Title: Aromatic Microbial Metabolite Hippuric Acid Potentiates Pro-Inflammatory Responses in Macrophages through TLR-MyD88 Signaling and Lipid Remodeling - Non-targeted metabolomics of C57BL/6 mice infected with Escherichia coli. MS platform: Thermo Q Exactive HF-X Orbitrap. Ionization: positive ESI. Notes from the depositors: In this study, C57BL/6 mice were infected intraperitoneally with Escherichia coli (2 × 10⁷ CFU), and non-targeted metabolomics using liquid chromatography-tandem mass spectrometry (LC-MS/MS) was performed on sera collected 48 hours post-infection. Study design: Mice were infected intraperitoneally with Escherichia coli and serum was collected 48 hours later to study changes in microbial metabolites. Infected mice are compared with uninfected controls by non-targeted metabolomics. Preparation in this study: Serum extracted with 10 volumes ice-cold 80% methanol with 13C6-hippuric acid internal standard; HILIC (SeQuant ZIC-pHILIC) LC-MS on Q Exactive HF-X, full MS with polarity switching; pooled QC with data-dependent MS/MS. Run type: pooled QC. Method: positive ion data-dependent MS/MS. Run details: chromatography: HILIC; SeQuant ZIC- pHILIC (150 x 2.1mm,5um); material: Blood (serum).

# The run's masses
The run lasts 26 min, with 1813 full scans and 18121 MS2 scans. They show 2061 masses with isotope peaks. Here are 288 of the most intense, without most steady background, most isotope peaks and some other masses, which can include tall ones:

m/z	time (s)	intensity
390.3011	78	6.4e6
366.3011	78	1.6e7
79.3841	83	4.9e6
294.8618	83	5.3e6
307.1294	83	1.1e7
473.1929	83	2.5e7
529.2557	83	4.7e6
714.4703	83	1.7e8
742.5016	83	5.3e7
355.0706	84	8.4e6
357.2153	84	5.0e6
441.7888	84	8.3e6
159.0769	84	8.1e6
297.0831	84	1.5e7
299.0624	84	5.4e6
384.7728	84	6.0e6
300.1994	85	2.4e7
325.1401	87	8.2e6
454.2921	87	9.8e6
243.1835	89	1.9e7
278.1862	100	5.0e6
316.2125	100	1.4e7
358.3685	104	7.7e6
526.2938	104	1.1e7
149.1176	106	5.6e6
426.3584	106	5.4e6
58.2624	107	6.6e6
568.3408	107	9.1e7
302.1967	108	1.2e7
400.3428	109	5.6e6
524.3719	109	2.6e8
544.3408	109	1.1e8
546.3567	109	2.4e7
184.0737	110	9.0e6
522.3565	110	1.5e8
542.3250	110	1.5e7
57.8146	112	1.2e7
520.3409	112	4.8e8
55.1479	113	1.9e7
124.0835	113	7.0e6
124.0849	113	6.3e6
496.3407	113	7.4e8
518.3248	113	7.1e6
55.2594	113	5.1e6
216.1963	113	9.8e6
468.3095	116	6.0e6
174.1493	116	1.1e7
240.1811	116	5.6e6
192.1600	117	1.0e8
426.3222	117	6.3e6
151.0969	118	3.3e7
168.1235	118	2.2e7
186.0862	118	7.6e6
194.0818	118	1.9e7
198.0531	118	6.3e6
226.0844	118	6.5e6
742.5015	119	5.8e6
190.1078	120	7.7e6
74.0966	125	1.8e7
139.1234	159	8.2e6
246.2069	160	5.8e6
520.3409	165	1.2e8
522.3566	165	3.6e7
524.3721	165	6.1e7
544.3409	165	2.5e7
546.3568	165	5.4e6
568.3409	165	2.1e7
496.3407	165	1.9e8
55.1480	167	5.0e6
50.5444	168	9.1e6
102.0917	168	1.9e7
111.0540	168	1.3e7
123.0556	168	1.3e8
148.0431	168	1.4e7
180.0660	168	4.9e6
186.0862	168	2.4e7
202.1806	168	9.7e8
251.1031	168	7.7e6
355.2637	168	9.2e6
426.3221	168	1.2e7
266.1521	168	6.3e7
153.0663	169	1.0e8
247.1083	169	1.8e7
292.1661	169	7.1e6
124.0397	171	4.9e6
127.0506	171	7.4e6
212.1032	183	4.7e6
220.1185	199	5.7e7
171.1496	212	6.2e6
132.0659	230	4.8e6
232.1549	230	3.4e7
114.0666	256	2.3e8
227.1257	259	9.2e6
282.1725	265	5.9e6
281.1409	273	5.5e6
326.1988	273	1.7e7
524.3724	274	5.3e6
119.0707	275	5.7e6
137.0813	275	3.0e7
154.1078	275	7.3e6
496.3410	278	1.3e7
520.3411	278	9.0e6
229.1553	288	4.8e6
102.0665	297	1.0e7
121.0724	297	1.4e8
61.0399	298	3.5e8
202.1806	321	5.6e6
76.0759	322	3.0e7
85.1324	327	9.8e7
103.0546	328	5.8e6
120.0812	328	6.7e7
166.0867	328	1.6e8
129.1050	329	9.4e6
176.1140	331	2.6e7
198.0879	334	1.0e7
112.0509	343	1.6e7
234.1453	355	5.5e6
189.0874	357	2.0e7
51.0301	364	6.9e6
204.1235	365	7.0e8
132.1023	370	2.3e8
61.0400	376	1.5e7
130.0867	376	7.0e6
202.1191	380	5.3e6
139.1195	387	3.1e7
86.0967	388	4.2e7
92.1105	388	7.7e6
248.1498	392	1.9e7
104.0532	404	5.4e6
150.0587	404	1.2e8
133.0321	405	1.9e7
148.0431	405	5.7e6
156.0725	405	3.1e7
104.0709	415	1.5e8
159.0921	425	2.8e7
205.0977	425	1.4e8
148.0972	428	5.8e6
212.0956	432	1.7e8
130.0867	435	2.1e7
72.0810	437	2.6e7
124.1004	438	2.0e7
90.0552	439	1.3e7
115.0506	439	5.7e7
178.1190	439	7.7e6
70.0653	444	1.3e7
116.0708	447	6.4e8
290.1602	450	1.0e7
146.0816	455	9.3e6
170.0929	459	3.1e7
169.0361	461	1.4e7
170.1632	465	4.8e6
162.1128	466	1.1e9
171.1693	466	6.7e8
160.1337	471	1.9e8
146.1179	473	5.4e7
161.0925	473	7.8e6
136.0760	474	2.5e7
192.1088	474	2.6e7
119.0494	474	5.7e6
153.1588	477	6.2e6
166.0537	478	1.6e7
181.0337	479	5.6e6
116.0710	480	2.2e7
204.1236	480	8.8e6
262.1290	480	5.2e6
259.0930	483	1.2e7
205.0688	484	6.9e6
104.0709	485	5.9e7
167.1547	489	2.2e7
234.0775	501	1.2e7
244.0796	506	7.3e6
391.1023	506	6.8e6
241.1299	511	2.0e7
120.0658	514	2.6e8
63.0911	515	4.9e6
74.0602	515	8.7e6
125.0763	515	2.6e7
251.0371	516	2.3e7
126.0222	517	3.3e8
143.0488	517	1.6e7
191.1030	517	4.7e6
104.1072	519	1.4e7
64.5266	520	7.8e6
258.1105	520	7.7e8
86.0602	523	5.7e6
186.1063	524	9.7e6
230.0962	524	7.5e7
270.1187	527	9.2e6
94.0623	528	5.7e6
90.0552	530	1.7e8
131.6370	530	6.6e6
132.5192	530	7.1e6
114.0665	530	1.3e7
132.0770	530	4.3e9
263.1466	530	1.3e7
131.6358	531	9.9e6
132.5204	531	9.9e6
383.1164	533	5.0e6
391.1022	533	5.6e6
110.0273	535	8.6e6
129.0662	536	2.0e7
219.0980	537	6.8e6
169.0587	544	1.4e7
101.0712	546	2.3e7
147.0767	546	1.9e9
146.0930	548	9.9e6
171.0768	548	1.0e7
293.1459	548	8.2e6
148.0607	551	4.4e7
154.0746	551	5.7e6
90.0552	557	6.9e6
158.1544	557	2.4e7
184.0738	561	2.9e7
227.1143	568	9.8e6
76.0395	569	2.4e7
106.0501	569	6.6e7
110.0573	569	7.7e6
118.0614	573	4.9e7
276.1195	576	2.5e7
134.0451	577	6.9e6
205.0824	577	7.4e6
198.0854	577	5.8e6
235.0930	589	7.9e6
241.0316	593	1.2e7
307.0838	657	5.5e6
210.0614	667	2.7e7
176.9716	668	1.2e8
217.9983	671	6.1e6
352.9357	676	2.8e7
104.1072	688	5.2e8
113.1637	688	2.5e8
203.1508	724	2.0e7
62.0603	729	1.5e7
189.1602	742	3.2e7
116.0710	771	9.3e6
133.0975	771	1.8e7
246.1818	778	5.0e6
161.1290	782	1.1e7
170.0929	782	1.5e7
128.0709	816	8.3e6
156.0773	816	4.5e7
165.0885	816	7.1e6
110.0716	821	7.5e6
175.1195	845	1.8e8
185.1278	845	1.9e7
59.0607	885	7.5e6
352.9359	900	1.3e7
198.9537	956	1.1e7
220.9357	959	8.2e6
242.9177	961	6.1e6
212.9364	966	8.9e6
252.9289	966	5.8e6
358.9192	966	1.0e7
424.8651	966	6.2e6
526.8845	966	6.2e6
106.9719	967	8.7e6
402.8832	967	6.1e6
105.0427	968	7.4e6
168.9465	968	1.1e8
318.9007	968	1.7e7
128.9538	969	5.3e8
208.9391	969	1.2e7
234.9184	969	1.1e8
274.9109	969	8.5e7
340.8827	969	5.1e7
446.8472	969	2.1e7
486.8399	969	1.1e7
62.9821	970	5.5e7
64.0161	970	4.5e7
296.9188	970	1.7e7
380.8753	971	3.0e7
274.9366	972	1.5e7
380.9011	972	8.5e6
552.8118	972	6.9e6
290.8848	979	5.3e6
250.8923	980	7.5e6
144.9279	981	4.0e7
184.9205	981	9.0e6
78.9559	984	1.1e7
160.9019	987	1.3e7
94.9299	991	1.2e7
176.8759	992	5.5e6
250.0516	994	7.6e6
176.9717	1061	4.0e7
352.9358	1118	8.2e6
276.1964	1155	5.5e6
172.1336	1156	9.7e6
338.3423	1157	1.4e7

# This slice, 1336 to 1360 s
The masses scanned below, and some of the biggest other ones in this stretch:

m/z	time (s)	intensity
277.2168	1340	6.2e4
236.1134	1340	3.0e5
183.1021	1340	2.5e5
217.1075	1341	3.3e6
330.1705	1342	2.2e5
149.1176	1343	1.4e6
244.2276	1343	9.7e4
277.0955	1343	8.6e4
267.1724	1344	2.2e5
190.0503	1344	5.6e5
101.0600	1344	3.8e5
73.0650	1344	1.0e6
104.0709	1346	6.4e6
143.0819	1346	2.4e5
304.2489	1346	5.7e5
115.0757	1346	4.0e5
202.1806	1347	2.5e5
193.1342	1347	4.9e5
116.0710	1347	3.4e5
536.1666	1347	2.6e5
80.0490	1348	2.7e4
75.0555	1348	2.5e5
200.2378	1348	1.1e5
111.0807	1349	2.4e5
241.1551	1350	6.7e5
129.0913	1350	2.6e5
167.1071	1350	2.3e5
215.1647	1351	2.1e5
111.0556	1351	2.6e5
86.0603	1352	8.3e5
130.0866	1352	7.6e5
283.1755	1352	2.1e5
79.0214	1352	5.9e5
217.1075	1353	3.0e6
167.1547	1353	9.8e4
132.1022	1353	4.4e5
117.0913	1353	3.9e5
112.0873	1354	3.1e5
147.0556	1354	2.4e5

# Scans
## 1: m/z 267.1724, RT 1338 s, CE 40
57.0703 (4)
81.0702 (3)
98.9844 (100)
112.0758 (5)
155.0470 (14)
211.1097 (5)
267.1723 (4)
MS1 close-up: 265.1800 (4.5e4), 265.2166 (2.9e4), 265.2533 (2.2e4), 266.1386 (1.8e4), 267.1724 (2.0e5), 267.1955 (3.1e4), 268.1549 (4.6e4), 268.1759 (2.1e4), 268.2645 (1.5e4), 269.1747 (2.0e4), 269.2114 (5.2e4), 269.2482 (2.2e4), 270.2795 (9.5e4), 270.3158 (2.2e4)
Tributyl phosphate, CCCCOP(=O)(OCCCC)OCCCC; C12H27O4P, [M+H]+. No standard was run.
Peaks:
  98.9844 = H4O4P+ loss of C12H24
  155.0470 = C4H12O4P+ loss of C8H16
  211.1097 = C8H20O4P+ from *OP(=O)(OCCCC)OCCCC
  267.1723 = C12H28O4P+ precursor
Possible structures for C12H27O4P [M+H]+ (probability):
  0.91 Tributyl phosphate, CCCCOP(=O)(OCCCC)OCCCC
  0.09 something else

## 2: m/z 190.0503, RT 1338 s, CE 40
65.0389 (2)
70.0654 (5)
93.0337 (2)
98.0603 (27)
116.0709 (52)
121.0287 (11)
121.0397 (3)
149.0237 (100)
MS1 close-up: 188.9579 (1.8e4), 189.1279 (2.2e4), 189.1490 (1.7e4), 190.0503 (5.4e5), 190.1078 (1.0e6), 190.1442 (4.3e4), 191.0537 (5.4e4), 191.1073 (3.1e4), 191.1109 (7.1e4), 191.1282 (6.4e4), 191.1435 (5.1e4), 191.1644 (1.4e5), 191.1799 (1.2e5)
Best ion formula, uncertain: C10H8NO3+. The spectrum may be mixed.
Peaks:
  121.0287 = C7H5O2+ loss of C3H3NO
  149.0237 = C8H5O3+ loss of C2H3N

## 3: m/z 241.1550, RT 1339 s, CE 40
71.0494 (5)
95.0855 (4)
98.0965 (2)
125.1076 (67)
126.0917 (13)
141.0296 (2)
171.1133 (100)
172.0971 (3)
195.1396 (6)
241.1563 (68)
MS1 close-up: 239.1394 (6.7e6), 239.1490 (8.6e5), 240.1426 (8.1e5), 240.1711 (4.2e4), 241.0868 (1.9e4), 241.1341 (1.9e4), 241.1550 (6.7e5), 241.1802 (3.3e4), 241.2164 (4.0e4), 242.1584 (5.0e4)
Composition C12H21N2O3+; not identified further.
Peaks:
  71.0494 = C4H7O+ loss of C8H14N2O2
  125.1076 = C7H13N2+ loss of C5H8O3
  126.0917 = C7H12NO+ loss of C5H9NO2
  171.1133 = C8H15N2O2+ loss of C4H6O
  241.1563 = C12H21N2O3+ precursor

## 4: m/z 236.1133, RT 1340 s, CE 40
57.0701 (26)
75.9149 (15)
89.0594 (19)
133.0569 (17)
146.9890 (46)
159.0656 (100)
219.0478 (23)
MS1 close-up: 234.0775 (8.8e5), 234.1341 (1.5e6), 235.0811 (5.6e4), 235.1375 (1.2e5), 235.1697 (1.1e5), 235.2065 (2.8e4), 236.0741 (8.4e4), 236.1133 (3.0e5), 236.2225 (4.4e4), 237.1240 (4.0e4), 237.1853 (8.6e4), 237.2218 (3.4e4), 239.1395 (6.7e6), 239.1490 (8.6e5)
Tentatively triacetin, CC(=O)OCC(COC(C)=O)OC(C)=O or a related isomer (C9H14O6, [M+NH4]+).
Peaks:
  57.0701 = C4H9+ loss of C5H9NO6
  89.0594 = C4H9O2+ loss of C5H9NO4
  159.0656 = C7H11O4+ loss of C2H7NO2
Possible structures for C9H14O6 [M+NH4]+ (probability):
  0.34 triacetin, CC(=O)OCC(COC(C)=O)OC(C)=O
  0.11 1,1-diacetyloxypropan-2-yl acetate, CC(=O)OC(C)C(OC(C)=O)OC(C)=O
  0.55 something else

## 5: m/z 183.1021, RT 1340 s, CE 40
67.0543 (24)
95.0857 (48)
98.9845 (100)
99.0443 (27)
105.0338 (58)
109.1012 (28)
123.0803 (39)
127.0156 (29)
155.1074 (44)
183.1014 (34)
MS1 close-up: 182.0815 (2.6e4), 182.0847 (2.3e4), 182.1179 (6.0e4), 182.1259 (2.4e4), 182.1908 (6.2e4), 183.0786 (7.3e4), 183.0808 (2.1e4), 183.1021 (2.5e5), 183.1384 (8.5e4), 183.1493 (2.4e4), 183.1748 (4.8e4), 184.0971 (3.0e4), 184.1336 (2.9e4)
Composition C10H15O3+; not identified further. The spectrum may be mixed.
Peaks:
  67.0543 = C5H7+ loss of C5H8O3
  95.0857 = C7H11+ loss of C3H4O3
  99.0443 = C5H7O2+ loss of C5H8O
  105.0338 = C7H5O+
  109.1012 = C8H13+ loss of C2H2O3
  123.0803 = C8H11O+ loss of C2H4O2
  155.1074 = C9H15O2+ loss of CO
  183.1014 = C10H15O3+ precursor

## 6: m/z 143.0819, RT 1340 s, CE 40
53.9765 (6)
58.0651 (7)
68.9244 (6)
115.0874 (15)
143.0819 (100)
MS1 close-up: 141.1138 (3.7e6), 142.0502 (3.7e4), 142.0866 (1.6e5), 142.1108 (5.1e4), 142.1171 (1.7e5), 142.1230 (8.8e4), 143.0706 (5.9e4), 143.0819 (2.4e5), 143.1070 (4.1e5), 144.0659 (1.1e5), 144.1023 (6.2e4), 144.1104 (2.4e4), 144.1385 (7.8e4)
Likely formula C6H10N2O2 ([M+H]+, ion C6H11N2O2+). The spectrum may be mixed.
Peaks:
  58.0651 = C3H8N+ loss of C3H3NO2
  115.0874 = C5H11N2O+ loss of CO
  143.0819 = C6H11N2O2+ precursor
Possible structures for C6H10N2O2 [M+H]+ (probability):
  0.37 Cyclo(-Ala-Ala), CC1NC(=O)C(C)NC1=O
  0.11 1,6-dimethylpiperazine-2,5-dione, CC1C(=O)NCC(=O)N1C
  0.04 N-[(3S)-4-methyl-2-oxopyrrolidin-3-yl]formamide, CC1CNC(=O)C1NC=O
  0.48 something else

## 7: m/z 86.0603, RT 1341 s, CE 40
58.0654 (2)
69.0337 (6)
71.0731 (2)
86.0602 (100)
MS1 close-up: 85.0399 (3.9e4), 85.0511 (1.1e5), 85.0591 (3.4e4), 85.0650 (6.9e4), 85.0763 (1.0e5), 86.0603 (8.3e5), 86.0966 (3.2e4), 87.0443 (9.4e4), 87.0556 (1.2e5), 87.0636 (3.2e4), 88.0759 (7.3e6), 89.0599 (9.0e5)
Composition C4H8NO+; not identified further. May be an in-source fragment.
Peaks:
  58.0654 = C3H8N+ loss of CO
  69.0337 = C4H5O+ loss of NH3
  86.0602 = C4H8NO+ precursor

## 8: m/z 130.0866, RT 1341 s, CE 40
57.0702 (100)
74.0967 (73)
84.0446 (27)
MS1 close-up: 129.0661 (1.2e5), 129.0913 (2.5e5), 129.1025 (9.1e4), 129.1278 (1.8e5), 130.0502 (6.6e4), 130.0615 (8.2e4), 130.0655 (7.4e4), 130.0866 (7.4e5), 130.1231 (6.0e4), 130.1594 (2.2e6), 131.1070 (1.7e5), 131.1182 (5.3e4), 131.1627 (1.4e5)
Likely formula C6H11NO2 ([M+H]+, ion C6H12NO2+).
Peaks:
  57.0702 = C4H9+ loss of C2H3NO2
  74.0967 = C4H12N+ loss of C2O2
  84.0446 = C4H6NO+ loss of C2H6O
Possible structures for C6H11NO2 [M+H]+ (probability):
  0.38 Pipecolic acid, O=C(O)C1CCCCN1
  0.04 N-(2-methylpropyl)-2-oxoacetamide, CC(C)CNC(=O)C=O
  0.58 something else

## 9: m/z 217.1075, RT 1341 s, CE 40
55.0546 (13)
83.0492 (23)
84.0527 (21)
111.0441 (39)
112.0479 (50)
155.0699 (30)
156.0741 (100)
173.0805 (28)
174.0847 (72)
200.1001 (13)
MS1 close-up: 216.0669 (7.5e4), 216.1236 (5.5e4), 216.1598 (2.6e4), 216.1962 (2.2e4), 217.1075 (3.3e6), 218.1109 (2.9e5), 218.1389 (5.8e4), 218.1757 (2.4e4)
Best ion formula, uncertain: C10H17O5+. This spectrum alone may not be enough to confirm it. Some main peaks are unassigned, so the spectrum may be mixed.

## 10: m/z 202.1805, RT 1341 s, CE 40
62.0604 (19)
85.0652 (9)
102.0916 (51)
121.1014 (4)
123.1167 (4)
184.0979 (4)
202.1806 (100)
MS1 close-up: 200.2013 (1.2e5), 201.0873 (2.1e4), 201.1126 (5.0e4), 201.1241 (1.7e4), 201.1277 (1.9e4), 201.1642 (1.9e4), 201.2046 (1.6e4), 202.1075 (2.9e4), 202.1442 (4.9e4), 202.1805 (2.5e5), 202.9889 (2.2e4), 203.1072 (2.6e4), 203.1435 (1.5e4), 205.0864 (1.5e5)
Tentatively 4-Hydroxy-1-(2-hydroxyethyl)-2,2,6,6-tetramethylpiperidine, CC1(C)CC(O)CC(C)(C)N1CCO or a related isomer (C11H23NO2, [M+H]+).
Peaks:
  62.0604 = C2H8NO+ loss of C9H16O
  85.0652 = C5H9O+ loss of C6H15NO
  102.0916 = C5H12NO+ loss of C6H12O
  121.1014 = C9H13+
  123.1167 = C9H15+
  202.1806 = C11H24NO2+ precursor
Possible structures for C11H23NO2 [M+H]+ (probability):
  0.39 4-Hydroxy-1-(2-hydroxyethyl)-2,2,6,6-tetramethylpiperidine, CC1(C)CC(O)CC(C)(C)N1CCO
  0.04 1-(2-hydroxyethyl)-2,2,5,6-tetramethylpiperidin-4-ol, CC1C(O)CC(C)(C)N(CCO)C1C
  0.04 1-(2-hydroxyethyl)-2,2,5,5-tetramethylpiperidin-4-ol, CC1(C)CN(CCO)C(C)(C)CC1O
  0.53 something else

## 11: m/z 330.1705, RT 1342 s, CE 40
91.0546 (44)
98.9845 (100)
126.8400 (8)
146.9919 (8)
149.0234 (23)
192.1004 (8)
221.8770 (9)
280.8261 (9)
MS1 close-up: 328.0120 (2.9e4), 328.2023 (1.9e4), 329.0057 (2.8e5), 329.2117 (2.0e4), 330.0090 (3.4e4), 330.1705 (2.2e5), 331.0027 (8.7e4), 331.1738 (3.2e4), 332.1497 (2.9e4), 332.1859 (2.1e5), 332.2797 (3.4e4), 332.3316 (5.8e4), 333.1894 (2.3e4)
Composition C19H24NO4+; not identified further. This ion alone may not settle the call. Some main peaks are unassigned, so the spectrum may be mixed.

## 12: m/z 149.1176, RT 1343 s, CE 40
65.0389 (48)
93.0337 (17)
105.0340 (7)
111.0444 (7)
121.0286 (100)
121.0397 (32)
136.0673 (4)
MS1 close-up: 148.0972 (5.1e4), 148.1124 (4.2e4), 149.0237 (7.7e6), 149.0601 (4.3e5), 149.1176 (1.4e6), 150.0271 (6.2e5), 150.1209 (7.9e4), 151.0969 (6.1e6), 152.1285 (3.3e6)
Best ion formula, uncertain: C7H17O3+. The spectrum may be mixed.

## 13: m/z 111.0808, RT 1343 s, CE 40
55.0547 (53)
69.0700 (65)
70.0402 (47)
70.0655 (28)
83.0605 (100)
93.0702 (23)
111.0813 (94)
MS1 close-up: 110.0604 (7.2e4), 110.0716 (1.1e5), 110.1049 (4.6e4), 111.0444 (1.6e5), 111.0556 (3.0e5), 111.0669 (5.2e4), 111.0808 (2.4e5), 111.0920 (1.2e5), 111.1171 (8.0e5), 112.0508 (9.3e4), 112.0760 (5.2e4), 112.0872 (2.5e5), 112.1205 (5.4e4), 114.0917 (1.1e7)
Mass differences fit C2H2O to 69.0700. Low-mass fragments fit 93.0702 C7H9+, 83.0605 C4H7N2+, 70.0655 C4H8N+, 70.0402 C2H4N3+, 69.0700 C5H9+, 55.0547 C4H7+. Commonly read as 70.0655 (proline immonium), though other structures fit. The spectrum may be mixed.

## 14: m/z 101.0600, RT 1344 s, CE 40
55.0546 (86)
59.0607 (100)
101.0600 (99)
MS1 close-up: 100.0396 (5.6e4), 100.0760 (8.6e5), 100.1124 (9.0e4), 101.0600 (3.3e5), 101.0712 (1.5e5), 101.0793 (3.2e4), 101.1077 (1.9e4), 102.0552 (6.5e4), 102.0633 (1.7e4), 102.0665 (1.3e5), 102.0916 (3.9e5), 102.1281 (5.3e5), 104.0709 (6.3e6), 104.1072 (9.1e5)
Likely formula C5H8O2 ([M+H]+, ion C5H9O2+).

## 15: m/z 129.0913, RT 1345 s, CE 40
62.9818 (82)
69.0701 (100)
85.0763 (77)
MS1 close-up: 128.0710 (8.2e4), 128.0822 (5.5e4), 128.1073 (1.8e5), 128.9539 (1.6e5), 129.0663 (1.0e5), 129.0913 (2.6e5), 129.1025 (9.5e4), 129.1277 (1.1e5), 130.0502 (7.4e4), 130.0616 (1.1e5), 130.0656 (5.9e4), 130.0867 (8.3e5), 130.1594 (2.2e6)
Composition C7H13O2+; not identified further. The spectrum may be mixed.

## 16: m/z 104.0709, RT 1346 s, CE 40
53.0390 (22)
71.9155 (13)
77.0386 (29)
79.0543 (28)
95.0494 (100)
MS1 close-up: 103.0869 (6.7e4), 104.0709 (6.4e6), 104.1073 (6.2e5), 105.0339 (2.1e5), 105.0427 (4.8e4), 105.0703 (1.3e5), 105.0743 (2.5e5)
Best ion formula, uncertain: C4H10NO2+. Some main peaks are unassigned, so the spectrum may be mixed.

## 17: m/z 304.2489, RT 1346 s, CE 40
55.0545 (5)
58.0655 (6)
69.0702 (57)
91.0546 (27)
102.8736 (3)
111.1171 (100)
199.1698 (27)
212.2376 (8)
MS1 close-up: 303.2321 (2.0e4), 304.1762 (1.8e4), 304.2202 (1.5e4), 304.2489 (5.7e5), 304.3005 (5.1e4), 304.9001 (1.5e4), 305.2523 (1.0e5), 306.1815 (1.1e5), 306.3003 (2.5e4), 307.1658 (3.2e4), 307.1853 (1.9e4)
Composition C16H34NO4+; not identified further. Likely class: Carboxylic acids and derivatives.
Peaks:
  55.0545 = C4H7+
  69.0702 = C5H9+
  91.0546 = C7H7+
  111.1171 = C8H15+ loss of C8H19NO4
  199.1698 = C12H23O2+ loss of C4H11NO2
  212.2376 = C14H30N+ loss of C2H4O4

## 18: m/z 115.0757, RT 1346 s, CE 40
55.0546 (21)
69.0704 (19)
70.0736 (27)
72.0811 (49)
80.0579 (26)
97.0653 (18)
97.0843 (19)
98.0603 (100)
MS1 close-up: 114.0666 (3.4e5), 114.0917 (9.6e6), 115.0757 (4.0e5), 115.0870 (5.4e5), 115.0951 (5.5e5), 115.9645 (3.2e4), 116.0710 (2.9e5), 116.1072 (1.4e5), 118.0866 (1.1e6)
Likely formula C6H10O2 ([M+H]+, ion C6H11O2+). The spectrum may be mixed.

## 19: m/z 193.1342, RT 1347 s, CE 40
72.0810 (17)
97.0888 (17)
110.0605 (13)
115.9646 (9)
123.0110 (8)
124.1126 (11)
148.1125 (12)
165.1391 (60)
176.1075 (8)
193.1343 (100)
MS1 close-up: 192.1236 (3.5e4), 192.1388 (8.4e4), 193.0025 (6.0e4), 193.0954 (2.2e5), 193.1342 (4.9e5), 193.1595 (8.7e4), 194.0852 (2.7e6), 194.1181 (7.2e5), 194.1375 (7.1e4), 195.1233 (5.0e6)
Composition C11H17N2O+; not identified further.
Peaks:
  72.0810 = C4H10N+ loss of C7H7NO
  110.0605 = C6H8NO+ loss of C5H9N
  124.1126 = C8H14N+ loss of C3H3NO
  148.1125 = C10H14N+ loss of CH3NO
  165.1391 = C10H17N2+ loss of CO
  176.1075 = C11H14NO+ loss of NH3
  193.1343 = C11H17N2O+ precursor

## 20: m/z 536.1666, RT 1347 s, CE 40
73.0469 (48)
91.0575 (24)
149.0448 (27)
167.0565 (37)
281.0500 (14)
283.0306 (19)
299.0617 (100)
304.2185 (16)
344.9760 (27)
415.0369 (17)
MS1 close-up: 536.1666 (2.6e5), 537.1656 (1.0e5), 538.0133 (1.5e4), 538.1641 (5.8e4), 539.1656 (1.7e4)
Low-mass fragments fit 167.0565 C6H7N4O2+, 149.0448 C5H9O5+.

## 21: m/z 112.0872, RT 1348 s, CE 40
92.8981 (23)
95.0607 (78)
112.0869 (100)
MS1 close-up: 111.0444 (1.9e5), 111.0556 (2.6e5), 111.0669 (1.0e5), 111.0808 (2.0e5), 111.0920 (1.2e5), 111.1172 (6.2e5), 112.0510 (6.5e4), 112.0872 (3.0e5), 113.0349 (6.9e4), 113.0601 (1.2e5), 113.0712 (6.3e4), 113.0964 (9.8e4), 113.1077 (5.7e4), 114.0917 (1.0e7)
Likely formula C5H9N3 ([M+H]+, ion C5H10N3+). A better scan would help confirm this.
Peaks:
  95.0607 = C5H7N2+ loss of NH3
  112.0869 = C5H10N3+ precursor
Possible structures for C5H9N3 [M+H]+ (probability):
  0.32 Betazole, NCCc1ccn[nH]1
  0.68 something else

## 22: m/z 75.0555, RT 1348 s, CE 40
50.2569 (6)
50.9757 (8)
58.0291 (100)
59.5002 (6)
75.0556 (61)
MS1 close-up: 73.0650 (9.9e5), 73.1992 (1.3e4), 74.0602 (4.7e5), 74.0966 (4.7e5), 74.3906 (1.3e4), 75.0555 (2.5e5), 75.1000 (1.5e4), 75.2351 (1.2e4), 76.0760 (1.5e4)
Likely formula C2H6N2O ([M+H]+, ion C2H7N2O+). A better scan would help confirm this.
Peaks:
  58.0291 = C2H4NO+ loss of NH3
  75.0556 = C2H7N2O+ precursor

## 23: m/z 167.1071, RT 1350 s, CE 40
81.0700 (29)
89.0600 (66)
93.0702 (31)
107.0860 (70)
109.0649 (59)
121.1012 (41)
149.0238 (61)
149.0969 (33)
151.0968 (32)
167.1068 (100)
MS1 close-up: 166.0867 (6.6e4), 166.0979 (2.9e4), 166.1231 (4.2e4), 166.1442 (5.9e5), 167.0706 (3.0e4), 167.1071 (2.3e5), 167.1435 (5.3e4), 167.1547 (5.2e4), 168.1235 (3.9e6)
Likely formula C10H14O2 ([M+H]+, ion C10H15O2+). A better scan would help confirm this.
Peaks:
  81.0700 = C6H9+ loss of C4H6O2
  93.0702 = C7H9+ loss of C3H6O2
  107.0860 = C8H11+ loss of C2H4O2
  109.0649 = C7H9O+ loss of C3H6O
  121.1012 = C9H13+ loss of CH2O2
  149.0969 = C10H13O+ loss of H2O
  167.1068 = C10H15O2+ precursor

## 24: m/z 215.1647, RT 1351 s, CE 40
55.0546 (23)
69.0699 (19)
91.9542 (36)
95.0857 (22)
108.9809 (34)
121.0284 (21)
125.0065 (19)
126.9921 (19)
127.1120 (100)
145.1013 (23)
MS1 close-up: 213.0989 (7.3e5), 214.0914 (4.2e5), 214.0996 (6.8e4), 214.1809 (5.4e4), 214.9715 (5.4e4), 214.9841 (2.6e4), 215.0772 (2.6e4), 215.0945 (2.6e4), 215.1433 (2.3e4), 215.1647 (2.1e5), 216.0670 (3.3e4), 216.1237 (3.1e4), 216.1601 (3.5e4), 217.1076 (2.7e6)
Likely formula C12H22O3 ([M+H]+, ion C12H23O3+).
Peaks:
  55.0546 = C4H7+ loss of C8H16O3
  69.0699 = C5H9+ loss of C7H14O3
  95.0857 = C7H11+ loss of C5H12O3
  127.1120 = C8H15O+ loss of C4H8O2
  145.1013 = C11H13+
Possible structures for C12H22O3 [M+H]+ (probability):
  0.11 CCCCCCCC(=O)OCC=CCO (in silico)
  0.89 something else

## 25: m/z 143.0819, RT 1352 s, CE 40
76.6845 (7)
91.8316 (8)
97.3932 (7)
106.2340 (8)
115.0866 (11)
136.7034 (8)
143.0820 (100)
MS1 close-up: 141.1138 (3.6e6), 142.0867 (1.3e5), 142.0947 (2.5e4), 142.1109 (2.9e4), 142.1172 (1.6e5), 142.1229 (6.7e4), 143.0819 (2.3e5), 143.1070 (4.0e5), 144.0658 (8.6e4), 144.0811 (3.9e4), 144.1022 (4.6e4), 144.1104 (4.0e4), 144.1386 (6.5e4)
Composition C6H11N2O2+; not identified further. A better scan would help confirm this. The spectrum may be mixed.

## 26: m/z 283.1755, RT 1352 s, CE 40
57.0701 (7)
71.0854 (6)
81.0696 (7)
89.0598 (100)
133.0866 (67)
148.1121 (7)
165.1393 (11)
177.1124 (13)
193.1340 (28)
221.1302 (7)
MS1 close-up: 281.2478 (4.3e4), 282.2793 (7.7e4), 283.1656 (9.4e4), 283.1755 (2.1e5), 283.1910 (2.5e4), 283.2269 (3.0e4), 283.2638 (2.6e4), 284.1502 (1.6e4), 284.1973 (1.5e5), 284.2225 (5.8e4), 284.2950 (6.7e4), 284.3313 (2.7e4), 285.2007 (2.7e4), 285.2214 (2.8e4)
Tentatively Hexaethylene glycol, OCCOCCOCCOCCOCCOCCO (C12H26O7, [M+H]+).
Peaks:
  57.0701 = C4H9+
  71.0854 = C5H11+
  81.0696 = C6H9+
  89.0598 = C4H9O2+ loss of C8H18O5
  133.0866 = C6H13O3+ loss of C6H14O4
  177.1124 = C8H17O4+ loss of C4H10O3
Possible structures for C12H26O7 [M+H]+ (probability):
  0.62 Hexaethylene glycol, OCCOCCOCCOCCOCCOCCO
  0.38 something else

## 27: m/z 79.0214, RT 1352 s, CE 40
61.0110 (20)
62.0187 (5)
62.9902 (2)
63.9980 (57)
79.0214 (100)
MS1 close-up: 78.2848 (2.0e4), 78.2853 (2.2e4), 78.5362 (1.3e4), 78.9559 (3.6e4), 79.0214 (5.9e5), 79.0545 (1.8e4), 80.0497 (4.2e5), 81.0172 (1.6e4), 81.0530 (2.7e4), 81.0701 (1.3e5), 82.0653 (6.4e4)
[M+H]+ of C2H6OS; probably Dimethyl sulfoxide, C[S+](C)[O-] or a near isomer.
Peaks:
  61.0110 = C2H5S+ loss of H2O
  62.9902 = CH3OS+ loss of CH4
  79.0214 = C2H7OS+ precursor
Possible structures for C2H6OS [M+H]+ (probability):
  0.45 Dimethyl sulfoxide, C[S+](C)[O-]
  0.55 something else

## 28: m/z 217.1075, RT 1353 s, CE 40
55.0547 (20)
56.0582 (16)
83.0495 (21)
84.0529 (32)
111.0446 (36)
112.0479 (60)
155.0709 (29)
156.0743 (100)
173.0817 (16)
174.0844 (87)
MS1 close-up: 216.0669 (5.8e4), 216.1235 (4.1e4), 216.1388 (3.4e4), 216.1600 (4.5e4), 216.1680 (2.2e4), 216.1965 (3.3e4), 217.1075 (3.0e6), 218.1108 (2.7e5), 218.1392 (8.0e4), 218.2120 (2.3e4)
Best ion formula, uncertain: C10H17O5+. This spectrum alone may not be enough to confirm it. Some main peaks are unassigned, so the spectrum may be mixed.

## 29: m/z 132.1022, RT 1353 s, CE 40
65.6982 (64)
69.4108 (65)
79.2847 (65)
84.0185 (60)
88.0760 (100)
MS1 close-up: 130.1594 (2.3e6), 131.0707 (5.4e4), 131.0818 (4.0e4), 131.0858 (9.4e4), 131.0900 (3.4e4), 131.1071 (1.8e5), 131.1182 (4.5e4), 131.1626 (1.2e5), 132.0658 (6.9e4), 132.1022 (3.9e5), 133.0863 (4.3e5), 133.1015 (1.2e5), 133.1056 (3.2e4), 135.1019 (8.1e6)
Composition C6H14NO2+; not identified further. This ion alone may not settle the call. Some main peaks are unassigned, so the spectrum may be mixed.

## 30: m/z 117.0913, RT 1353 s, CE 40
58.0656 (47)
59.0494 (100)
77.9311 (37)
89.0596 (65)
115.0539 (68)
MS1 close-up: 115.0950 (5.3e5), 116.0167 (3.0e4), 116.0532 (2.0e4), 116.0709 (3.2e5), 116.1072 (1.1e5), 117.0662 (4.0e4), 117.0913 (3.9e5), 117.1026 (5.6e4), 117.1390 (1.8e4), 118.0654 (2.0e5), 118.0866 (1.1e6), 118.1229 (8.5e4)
Composition C6H13O2+; not identified further. May be an in-source fragment.
Peaks:
  59.0494 = C3H7O+ loss of C3H6O
  89.0596 = C4H9O2+ loss of C2H4

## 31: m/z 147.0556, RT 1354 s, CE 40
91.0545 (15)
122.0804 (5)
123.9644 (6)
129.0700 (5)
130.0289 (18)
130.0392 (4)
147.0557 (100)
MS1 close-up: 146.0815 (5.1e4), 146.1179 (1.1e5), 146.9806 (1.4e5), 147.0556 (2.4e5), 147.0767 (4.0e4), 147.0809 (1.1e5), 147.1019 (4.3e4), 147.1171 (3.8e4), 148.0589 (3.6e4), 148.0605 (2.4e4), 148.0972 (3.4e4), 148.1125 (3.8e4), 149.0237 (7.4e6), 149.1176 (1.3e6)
Likely formula C8H6N2O ([M+H]+, ion C8H7N2O+). The spectrum may be mixed.
Peaks:
  91.0545 = C7H7+ loss of CN2O
  147.0557 = C8H7N2O+ precursor
Possible structures for C8H6N2O [M+H]+ (probability):
  0.15 3-aminoisoindol-1-one, NC1=NC(=O)c2ccccc21
  0.08 2-benzofuran-1,3-diimine, N=C1OC(=N)c2ccccc21
  0.05 2H-phthalazin-1-one, O=c1[nH]ncc2ccccc12
  0.05 4-quinazolinol, Oc1ncnc2ccccc12
  0.67 something else

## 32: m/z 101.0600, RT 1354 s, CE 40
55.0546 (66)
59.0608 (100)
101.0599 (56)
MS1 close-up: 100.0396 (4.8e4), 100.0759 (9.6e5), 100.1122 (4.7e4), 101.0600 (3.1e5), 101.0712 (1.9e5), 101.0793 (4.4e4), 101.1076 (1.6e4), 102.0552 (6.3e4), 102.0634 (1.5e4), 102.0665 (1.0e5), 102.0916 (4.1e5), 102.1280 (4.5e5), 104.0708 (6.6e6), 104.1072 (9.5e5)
Likely formula C5H8O2 ([M+H]+, ion C5H9O2+).

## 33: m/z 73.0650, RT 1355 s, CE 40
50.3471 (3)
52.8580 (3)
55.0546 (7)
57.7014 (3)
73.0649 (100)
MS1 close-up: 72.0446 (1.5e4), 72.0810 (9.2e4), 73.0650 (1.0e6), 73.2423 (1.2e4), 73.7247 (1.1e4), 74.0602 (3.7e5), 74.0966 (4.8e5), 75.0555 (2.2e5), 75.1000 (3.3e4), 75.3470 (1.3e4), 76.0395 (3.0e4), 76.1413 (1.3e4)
Composition C4H9O+; not identified further. A better scan would help confirm this.

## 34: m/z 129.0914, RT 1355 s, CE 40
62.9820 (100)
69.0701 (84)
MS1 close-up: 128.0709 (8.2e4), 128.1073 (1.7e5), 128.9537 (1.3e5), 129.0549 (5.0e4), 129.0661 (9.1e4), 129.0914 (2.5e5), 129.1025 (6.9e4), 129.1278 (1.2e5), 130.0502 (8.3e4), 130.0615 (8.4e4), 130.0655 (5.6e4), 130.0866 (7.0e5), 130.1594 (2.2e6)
Composition C7H13O2+; not identified further. The spectrum may be mixed.

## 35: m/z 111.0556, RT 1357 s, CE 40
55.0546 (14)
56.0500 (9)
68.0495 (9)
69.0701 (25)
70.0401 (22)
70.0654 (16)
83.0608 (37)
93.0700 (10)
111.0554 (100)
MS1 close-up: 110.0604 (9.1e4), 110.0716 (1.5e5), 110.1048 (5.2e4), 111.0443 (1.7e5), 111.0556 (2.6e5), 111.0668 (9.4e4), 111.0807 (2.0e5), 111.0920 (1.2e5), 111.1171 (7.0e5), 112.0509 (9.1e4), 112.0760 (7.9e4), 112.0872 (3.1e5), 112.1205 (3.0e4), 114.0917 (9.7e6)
Likely formula C5H6N2O ([M+H]+, ion C5H7N2O+). The spectrum may be mixed.

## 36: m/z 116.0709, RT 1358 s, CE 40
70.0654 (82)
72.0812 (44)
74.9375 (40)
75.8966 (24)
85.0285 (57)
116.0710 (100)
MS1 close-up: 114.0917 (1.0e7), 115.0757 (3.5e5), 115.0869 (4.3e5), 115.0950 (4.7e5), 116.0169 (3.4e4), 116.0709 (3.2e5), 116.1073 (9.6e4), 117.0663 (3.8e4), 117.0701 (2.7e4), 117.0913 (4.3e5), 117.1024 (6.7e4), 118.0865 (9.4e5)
Likely formula C5H9NO2 ([M+H]+, ion C5H10NO2+).
Peaks:
  70.0654 = C4H8N+ loss of CH2O2
  72.0812 = C4H10N+ loss of CO2
  85.0285 = C4H5O2+ loss of CH5N
  116.0710 = C5H10NO2+ precursor
Possible structures for C5H9NO2 [M+H]+ (probability):
  0.31 Proline, O=C(O)C1CCCN1
  0.04 Allylglycine, C=CCC(N)C(=O)O
  0.65 something else

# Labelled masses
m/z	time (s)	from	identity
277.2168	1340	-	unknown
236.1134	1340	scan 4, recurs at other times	tentatively triacetin or an isomer, C9H14O6 [M+NH4]+ (perhaps background, or a peak's tail)
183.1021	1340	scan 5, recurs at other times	C10H15O3+ (the spectrum may be mixed) (perhaps background, or a peak's tail)
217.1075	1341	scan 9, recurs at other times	tentatively C10H17O5+ (the spectrum may be mixed) (perhaps background, or a peak's tail)
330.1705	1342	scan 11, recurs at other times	probably C19H24NO4+ (the spectrum may be mixed) (perhaps background, or a peak's tail)
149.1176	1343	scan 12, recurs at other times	tentatively C7H17O3+ (the spectrum may be mixed) (perhaps background, or a peak's tail)
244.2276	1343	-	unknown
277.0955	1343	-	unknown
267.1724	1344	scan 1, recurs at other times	Tributyl phosphate, C12H27O4P [M+H]+, usually a lab contaminant (perhaps background, or a peak's tail)
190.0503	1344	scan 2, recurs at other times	tentatively C10H8NO3+ (the spectrum may be mixed) (perhaps background, or a peak's tail)
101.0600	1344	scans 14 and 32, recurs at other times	probably C5H8O2 [M+H]+ (perhaps background, or a peak's tail)
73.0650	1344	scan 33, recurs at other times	probably C4H9O+ (perhaps background, or a peak's tail)
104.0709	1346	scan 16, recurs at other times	tentatively C4H10NO2+ (the spectrum may be mixed) (perhaps background, or a peak's tail)
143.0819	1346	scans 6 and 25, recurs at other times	probably C6H10N2O2 [M+H]+ (the spectrum may be mixed) (perhaps background, or a peak's tail)
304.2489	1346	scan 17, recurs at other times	C16H34NO4+ (perhaps background, or a peak's tail)
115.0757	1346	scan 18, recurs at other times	probably C6H10O2 [M+H]+ (the spectrum may be mixed) (perhaps background, or a peak's tail)
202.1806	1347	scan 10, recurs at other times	tentatively 4-Hydroxy-1-(2-hydroxyethyl)-2,2,6,6-tetramethylpiperidine or an isomer, C11H23NO2 [M+H]+, usually a lab contaminant (perhaps background, or a peak's tail)
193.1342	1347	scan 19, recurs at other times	C11H17N2O+ (perhaps background, or a peak's tail)
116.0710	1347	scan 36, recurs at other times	probably C5H9NO2 [M+H]+ (perhaps background, or a peak's tail)
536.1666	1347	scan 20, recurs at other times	unknown (perhaps background, or a peak's tail)
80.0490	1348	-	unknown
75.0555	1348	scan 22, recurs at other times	probably C2H6N2O [M+H]+ (perhaps background, or a peak's tail)
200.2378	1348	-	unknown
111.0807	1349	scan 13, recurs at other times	unknown (perhaps background, or a peak's tail)
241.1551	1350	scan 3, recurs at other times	C12H21N2O3+ (perhaps background, or a peak's tail)
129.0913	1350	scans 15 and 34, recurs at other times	probably C7H13O2+ (the spectrum may be mixed) (perhaps background, or a peak's tail)
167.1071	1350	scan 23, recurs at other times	probably C10H14O2 [M+H]+ (perhaps background, or a peak's tail)
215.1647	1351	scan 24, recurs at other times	probably C12H22O3 [M+H]+ (perhaps background, or a peak's tail)
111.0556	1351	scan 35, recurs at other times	probably C5H6N2O [M+H]+ (the spectrum may be mixed) (perhaps background, or a peak's tail)
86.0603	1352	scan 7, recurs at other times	C4H8NO+ (perhaps background, or a peak's tail)
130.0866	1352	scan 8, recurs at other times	probably C6H11NO2 [M+H]+ (perhaps background, or a peak's tail)
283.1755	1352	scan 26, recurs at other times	tentatively Hexaethylene glycol, C12H26O7 [M+H]+, usually a lab contaminant (perhaps background, or a peak's tail)
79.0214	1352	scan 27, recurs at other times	likely Dimethyl sulfoxide or an isomer, C2H6OS [M+H]+, usually a lab contaminant (perhaps background, or a peak's tail)
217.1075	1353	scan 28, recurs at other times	tentatively C10H17O5+ (the spectrum may be mixed) (perhaps background, or a peak's tail)
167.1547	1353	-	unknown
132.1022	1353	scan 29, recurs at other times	probably C6H14NO2+ (the spectrum may be mixed) (perhaps background, or a peak's tail)
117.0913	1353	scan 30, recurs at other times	C6H13O2+ (perhaps background, or a peak's tail)
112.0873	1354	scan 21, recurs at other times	probably C5H9N3 [M+H]+ (perhaps background, or a peak's tail)
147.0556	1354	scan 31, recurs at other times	probably C8H6N2O [M+H]+ (the spectrum may be mixed) (perhaps background, or a peak's tail)